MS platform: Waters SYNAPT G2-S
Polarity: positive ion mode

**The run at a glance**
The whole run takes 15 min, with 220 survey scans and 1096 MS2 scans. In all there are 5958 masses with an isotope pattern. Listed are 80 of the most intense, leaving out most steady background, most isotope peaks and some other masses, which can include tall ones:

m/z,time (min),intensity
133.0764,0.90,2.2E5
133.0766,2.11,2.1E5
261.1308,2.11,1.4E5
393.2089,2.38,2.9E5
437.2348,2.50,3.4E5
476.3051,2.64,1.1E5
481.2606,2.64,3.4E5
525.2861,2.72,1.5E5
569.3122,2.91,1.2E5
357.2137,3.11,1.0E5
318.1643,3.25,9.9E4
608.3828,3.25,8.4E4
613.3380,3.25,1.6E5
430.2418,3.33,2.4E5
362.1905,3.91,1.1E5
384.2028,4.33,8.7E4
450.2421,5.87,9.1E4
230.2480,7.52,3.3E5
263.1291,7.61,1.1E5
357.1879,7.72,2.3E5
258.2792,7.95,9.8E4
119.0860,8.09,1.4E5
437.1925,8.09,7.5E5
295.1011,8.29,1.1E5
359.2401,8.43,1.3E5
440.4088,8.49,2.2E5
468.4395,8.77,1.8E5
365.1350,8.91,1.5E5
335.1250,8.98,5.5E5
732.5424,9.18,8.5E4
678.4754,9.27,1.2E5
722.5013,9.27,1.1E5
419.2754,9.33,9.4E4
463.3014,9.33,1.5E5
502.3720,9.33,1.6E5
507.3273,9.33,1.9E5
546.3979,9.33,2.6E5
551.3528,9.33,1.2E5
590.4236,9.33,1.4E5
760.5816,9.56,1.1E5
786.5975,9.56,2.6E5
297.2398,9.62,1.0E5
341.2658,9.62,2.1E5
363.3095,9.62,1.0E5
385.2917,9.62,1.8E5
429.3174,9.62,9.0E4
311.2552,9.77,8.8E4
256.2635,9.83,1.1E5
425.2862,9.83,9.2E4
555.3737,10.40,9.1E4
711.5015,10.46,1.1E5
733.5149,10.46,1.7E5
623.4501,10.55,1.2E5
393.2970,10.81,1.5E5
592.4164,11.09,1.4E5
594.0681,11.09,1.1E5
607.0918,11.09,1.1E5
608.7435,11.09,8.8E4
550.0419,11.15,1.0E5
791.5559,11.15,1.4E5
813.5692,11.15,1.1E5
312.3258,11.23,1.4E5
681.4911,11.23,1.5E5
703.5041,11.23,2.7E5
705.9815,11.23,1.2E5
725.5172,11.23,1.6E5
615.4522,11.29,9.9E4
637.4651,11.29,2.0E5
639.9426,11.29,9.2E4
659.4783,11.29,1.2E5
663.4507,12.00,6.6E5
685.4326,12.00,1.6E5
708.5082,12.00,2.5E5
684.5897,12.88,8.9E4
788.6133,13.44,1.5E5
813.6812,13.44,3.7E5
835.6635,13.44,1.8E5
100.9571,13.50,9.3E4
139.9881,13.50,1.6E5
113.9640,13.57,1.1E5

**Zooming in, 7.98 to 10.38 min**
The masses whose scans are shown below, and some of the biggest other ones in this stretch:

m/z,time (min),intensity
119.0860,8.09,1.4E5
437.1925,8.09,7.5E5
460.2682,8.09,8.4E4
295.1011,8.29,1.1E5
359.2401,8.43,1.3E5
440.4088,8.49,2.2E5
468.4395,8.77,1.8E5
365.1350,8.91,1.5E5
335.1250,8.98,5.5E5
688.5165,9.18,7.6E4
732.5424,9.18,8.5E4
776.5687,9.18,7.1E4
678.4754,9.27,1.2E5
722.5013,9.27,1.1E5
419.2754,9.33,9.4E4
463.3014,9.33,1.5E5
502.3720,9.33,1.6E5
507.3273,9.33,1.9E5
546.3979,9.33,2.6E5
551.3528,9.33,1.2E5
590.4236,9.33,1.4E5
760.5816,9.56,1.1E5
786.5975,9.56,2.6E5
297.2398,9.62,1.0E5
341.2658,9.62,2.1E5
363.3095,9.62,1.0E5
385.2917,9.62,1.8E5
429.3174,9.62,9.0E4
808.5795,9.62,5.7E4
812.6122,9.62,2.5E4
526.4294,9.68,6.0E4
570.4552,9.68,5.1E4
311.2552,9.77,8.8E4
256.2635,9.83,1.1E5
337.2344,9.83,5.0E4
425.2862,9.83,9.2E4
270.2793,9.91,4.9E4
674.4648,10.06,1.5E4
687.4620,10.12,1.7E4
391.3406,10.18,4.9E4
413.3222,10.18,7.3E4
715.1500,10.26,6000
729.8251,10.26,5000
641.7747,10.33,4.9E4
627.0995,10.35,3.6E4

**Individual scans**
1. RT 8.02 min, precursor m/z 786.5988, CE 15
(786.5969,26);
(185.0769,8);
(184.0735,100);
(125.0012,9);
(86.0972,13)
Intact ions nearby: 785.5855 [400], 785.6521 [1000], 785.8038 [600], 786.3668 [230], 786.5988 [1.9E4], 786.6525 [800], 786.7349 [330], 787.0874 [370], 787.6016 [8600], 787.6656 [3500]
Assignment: Level 3: PC 36:2 | C44H84NO8P | [M+H]+. Sum composition; the individual chains are not resolved.
Peaks:
  86.0972 C5H12N+
  184.0735 C5H15NO4P+
  786.5969 C44H85NO8P+ (precursor)

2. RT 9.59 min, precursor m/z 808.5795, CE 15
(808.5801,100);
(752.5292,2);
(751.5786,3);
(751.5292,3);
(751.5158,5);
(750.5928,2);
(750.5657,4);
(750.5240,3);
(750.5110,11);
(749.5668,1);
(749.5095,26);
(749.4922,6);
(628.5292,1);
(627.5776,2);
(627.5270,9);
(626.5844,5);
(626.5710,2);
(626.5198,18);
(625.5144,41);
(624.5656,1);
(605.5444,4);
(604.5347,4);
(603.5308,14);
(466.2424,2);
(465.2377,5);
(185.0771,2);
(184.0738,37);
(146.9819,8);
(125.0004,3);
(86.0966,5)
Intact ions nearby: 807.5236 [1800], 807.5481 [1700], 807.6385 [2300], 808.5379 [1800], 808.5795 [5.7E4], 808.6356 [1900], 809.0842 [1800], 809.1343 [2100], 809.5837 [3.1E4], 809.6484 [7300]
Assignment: This mass peaks at the same time as that of scan 1, and together they fit one molecule, C44H84NO8P, as [M+H]+ there and [M+Na]+ here. The ion is then C44H84NNaO8P+.
Peaks:
  86.0966 C5H12N+
  146.9819 C2H5NaO4P+
  465.2377 C23H39NaO6P+
  626.5710 C38H76NO5+
  749.5095 C41H75NaO8P+
  751.5292 C41H77NaO8P+
  808.5801 C44H84NNaO8P+ (precursor)

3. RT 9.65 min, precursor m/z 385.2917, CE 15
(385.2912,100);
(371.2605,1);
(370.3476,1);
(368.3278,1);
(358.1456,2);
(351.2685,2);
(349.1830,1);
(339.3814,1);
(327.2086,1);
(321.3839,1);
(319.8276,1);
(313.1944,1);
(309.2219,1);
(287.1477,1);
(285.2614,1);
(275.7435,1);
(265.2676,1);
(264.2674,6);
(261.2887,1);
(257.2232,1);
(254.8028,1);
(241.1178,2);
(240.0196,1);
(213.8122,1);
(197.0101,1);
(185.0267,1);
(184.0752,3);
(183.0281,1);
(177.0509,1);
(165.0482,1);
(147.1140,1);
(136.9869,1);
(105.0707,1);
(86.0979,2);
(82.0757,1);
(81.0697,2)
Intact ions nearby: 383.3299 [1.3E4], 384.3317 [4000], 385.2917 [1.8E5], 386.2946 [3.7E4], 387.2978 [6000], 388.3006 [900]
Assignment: No confident match or formula.

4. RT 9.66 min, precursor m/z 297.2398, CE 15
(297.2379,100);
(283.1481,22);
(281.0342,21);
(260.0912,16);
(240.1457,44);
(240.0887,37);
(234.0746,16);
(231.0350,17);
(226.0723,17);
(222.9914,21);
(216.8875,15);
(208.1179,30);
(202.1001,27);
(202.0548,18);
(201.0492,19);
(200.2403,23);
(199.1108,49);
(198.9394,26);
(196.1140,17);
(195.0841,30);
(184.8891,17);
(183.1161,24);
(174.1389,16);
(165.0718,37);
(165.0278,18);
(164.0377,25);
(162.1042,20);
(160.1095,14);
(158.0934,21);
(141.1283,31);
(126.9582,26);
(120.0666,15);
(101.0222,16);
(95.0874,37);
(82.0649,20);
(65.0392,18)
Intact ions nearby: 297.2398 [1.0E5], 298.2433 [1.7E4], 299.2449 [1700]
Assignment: Likely siloxane background ion. A better scan would help confirm this. (p = 0.93)

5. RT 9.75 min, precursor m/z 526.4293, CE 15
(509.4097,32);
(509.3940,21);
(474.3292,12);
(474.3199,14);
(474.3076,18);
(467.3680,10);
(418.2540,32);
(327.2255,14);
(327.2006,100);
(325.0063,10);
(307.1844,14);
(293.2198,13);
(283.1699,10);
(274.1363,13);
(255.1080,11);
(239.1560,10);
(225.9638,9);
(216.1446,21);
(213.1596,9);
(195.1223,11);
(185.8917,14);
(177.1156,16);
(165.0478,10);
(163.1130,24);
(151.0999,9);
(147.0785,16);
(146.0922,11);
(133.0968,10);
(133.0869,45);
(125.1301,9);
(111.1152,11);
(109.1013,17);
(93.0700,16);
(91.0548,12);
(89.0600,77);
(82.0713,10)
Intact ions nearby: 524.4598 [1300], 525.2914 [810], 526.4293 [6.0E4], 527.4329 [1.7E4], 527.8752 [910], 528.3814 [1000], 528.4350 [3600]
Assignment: Best ion formula, uncertain: C27H60NO8+. The call may need more than this one scan. (p = 0.79).
Peaks:
  91.0548 C7H7+
  93.0700 C7H9+
  109.1013 C8H13+
  163.1130 C11H15O+
  177.1156 C11H15NO+•
  195.1223 C8H19O5+
  255.1080 C9H19O8+
  327.2006 C14H31O8+
Possible structures for C27H56O8 [M+NH4]+ (probability):
  CCCCCCCCCCCCCOCCOCCOCCOCCOCCOCCOCCO, p=0.06
  CCCCCCCCCCCC(C)OCCOCCOCCOCCOCCOCCOCCO (in silico), p=0.04
  none of these, p=0.90

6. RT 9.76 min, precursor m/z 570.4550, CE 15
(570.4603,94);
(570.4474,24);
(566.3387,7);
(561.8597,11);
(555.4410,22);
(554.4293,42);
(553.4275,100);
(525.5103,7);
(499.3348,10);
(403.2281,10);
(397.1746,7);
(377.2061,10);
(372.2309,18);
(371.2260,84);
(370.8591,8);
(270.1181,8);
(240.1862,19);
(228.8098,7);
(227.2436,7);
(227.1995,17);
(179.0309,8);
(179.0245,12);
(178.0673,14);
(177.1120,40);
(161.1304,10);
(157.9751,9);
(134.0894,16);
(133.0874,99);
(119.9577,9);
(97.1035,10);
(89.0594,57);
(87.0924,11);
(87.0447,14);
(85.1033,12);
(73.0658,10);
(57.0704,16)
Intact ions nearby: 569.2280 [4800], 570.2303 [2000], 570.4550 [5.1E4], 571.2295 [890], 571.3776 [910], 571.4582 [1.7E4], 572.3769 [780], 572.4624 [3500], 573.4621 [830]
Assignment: Best ion formula, uncertain: C29H64NO9+.

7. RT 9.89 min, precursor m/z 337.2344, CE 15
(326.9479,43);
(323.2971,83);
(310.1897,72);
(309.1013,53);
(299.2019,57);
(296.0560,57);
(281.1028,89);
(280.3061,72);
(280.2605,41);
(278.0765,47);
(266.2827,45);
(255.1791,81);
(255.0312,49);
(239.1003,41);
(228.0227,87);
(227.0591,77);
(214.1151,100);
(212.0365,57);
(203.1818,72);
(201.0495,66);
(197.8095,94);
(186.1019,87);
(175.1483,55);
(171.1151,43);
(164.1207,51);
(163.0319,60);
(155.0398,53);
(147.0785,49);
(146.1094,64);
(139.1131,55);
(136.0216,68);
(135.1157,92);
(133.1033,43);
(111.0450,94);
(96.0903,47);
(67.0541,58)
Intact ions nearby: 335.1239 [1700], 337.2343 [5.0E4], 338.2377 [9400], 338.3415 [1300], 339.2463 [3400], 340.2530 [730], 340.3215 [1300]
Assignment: Best ion formula, uncertain: C20H33O4+. A better scan would help confirm this. Much of the strong signal is not assigned to this ion.

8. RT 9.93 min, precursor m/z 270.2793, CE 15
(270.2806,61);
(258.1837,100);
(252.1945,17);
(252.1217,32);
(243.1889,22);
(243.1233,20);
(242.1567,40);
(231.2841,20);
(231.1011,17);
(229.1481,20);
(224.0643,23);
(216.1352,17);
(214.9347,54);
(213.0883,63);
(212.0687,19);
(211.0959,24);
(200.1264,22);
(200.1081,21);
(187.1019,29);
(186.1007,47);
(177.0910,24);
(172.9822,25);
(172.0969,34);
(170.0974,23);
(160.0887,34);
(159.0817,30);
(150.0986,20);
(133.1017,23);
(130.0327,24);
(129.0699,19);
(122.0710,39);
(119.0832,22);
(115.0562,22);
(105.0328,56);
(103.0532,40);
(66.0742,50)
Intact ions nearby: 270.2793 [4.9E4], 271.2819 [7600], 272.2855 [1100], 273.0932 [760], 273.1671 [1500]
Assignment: Unknown.

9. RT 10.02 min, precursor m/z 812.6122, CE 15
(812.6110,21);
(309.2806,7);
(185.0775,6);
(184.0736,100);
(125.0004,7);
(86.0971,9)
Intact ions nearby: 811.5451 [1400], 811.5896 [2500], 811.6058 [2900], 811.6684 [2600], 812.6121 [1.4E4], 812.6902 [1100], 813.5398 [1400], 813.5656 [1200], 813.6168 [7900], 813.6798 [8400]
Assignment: [M+H]+ of PC 38:3, C46H86NO8P. (p = 0.95).
Peaks:
  86.0971 C5H12N+
  125.0004 C2H6O4P+
  184.0736 C5H15NO4P+
  309.2806 C20H37O2+
  812.6110 C46H87NO8P+ (precursor)

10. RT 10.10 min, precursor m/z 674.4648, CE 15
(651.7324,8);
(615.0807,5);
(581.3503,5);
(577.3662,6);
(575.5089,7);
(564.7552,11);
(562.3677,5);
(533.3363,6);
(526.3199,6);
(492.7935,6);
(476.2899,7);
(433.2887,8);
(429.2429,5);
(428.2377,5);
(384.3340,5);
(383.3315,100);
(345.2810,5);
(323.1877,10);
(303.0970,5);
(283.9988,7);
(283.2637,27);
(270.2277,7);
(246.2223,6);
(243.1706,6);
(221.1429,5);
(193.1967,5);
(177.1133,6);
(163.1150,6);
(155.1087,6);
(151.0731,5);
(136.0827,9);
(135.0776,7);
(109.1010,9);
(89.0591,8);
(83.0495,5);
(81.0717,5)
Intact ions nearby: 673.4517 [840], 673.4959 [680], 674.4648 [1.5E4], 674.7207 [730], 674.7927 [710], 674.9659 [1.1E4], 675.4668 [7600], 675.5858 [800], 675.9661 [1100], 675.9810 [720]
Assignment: Not annotated. The spectrum may be mixed.

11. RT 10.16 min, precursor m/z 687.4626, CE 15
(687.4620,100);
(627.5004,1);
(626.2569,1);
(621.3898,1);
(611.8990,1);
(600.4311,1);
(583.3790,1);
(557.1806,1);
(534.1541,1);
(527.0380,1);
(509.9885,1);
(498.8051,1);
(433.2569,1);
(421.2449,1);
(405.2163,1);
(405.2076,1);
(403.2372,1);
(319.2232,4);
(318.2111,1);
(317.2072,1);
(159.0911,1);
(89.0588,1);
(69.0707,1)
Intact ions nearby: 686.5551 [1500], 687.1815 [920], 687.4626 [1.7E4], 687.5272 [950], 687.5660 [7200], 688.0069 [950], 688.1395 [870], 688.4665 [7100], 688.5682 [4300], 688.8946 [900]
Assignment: Not annotated. The spectrum may be mixed.

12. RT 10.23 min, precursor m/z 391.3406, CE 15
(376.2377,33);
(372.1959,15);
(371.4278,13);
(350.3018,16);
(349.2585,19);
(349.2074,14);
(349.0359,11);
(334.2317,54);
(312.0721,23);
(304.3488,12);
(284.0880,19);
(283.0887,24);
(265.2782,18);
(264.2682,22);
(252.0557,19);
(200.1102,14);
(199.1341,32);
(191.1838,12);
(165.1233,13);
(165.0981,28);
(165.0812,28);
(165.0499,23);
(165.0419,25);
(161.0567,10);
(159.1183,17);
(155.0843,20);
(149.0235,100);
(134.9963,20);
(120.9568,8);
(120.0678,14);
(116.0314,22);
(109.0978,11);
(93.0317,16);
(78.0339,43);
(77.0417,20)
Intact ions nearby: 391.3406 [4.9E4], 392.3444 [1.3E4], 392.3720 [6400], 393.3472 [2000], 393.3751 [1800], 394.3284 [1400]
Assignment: Unassigned.

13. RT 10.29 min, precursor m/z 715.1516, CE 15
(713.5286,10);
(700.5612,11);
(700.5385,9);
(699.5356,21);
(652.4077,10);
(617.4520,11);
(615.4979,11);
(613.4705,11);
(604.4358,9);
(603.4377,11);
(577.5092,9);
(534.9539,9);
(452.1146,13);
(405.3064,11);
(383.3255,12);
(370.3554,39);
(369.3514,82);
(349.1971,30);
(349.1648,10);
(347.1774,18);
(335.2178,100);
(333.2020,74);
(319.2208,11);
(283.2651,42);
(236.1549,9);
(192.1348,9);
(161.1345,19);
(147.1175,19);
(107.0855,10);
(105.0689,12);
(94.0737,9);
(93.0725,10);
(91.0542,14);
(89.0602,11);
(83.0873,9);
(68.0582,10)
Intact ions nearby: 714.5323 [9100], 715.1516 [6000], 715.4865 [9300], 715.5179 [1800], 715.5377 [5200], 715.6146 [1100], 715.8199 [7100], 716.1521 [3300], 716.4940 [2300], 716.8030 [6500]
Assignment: Unassigned. The spectrum may be mixed.

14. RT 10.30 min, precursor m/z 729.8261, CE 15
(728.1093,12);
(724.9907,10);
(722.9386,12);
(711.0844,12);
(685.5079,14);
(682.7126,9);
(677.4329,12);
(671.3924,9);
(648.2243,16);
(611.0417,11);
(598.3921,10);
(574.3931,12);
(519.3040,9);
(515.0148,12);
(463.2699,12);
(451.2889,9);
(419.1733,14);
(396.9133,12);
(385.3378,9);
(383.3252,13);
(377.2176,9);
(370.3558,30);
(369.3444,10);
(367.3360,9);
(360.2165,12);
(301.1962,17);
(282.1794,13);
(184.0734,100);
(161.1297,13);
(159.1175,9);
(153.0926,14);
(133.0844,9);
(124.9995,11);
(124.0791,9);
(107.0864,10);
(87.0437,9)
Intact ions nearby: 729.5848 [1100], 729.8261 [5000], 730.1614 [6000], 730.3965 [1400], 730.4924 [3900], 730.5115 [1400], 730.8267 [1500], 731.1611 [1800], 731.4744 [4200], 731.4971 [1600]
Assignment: No annotation. The spectrum may be mixed.

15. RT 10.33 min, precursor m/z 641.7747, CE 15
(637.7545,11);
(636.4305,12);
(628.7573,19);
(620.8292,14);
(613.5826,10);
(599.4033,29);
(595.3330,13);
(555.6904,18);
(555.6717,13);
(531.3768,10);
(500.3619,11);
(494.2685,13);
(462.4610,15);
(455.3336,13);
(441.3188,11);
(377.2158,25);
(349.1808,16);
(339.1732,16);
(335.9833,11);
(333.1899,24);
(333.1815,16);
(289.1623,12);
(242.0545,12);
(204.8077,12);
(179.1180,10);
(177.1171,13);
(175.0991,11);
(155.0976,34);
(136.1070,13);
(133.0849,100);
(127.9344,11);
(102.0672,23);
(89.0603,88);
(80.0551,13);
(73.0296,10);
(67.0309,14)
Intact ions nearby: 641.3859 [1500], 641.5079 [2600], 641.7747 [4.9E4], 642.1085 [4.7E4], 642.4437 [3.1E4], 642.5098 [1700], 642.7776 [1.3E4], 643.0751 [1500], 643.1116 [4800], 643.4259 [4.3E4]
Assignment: Unassigned. The spectrum may be mixed.

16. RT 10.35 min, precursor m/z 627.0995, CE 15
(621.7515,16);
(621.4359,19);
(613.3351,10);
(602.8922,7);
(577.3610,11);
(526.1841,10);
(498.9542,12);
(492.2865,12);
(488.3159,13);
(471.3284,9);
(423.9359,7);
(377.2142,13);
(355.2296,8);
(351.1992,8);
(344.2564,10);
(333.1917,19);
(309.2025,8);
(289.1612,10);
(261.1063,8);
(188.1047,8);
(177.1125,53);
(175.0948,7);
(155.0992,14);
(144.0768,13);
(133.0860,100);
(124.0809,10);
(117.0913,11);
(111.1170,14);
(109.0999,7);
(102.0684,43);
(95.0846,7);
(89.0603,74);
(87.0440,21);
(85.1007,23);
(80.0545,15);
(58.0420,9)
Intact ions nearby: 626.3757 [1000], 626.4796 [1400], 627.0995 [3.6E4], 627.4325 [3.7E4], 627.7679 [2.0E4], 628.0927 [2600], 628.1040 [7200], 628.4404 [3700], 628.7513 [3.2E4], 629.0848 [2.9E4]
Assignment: Unknown. The spectrum may be mixed.

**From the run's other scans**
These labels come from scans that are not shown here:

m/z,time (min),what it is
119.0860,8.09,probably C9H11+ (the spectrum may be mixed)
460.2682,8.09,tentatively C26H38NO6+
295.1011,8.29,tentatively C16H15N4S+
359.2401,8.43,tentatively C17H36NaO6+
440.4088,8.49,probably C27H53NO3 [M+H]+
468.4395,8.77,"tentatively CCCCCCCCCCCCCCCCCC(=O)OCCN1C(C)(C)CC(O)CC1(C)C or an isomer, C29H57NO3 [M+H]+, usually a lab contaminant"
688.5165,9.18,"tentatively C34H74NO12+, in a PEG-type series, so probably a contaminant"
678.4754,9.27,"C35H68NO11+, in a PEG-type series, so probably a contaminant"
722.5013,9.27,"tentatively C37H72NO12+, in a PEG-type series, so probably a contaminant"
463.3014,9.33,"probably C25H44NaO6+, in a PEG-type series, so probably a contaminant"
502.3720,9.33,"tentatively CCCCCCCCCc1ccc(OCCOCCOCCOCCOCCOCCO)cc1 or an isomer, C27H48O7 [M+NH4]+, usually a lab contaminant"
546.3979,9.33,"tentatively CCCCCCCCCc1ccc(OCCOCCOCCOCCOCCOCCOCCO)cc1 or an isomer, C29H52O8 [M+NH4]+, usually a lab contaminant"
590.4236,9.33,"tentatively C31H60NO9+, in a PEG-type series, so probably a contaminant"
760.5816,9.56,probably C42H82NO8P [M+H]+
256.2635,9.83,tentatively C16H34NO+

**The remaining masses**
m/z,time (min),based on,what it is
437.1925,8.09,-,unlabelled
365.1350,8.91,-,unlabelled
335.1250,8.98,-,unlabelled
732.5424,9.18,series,"probably an ethoxylated polymer, in a series 44.026 Da apart in neutral mass"
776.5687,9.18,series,"probably an ethoxylated polymer, in a series 44.026 Da apart in neutral mass"
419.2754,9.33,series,"probably an ethoxylated polymer, in a series 44.026 Da apart in neutral mass"
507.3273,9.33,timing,"probably [M+Na]+ of the molecule that gives 502.3720 (tentatively CCCCCCCCCc1ccc(OCCOCCOCCOCCOCCOCCO)cc1 or an isomer), usually a lab contaminant"
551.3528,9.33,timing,"probably [M+Na]+ of the molecule that gives 546.3979 (tentatively CCCCCCCCCc1ccc(OCCOCCOCCOCCOCCOCCOCCO)cc1 or an isomer), usually a lab contaminant"
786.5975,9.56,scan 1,"PC 36:2, C44H84NO8P [M+H]+"
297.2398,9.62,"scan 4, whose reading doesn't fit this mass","probably an ethoxylated polymer, in a series 44.026 Da apart in neutral mass"
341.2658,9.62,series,"probably an ethoxylated polymer, in a series 44.026 Da apart in neutral mass"
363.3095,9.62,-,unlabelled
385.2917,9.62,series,"probably an ethoxylated polymer, in a series 44.026 Da apart in neutral mass"
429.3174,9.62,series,"probably an ethoxylated polymer, in a series 44.026 Da apart in neutral mass"
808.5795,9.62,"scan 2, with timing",probably [M+Na]+ of the molecule that gives 786.5975 (PC 36:2)
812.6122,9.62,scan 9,"PC 38:3, C46H86NO8P [M+H]+"
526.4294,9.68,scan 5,"tentatively C27H60NO8+, in a PEG-type series, so probably a contaminant"
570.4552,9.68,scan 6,"tentatively C29H64NO9+, in a PEG-type series, so probably a contaminant"
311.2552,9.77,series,"probably an ethoxylated polymer, in a series 44.026 Da apart in neutral mass"
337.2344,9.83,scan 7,tentatively C20H33O4+ (the spectrum may be mixed)
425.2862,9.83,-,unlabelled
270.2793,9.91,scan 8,unlabelled
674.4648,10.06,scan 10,unlabelled
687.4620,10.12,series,"probably an ethoxylated polymer, in a series 44.026 Da apart in neutral mass"
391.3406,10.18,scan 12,unlabelled
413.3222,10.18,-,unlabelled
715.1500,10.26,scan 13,unlabelled
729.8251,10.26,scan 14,unlabelled
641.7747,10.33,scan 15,unlabelled
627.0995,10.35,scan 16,unlabelled

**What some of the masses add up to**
- At 9.33 min, 2 masses probably come from one molecule, tentatively CCCCCCCCCc1ccc(OCCOCCOCCOCCOCCOCCOCCO)cc1 or an isomer (C29H52O8), usually a lab contaminant: 546.3979 [M+NH4]+ and 551.3528 [M+Na]+.
- At 9.33 min, 2 masses probably come from one molecule, tentatively CCCCCCCCCc1ccc(OCCOCCOCCOCCOCCOCCO)cc1 or an isomer (C27H48O7), usually a lab contaminant: 502.3720 [M+NH4]+ and 507.3273 [M+Na]+.
- At 9.56 min, 2 masses probably come from one molecule, PC 36:2 (C44H84NO8P): 786.5975 [M+H]+ and 808.5795 [M+Na]+.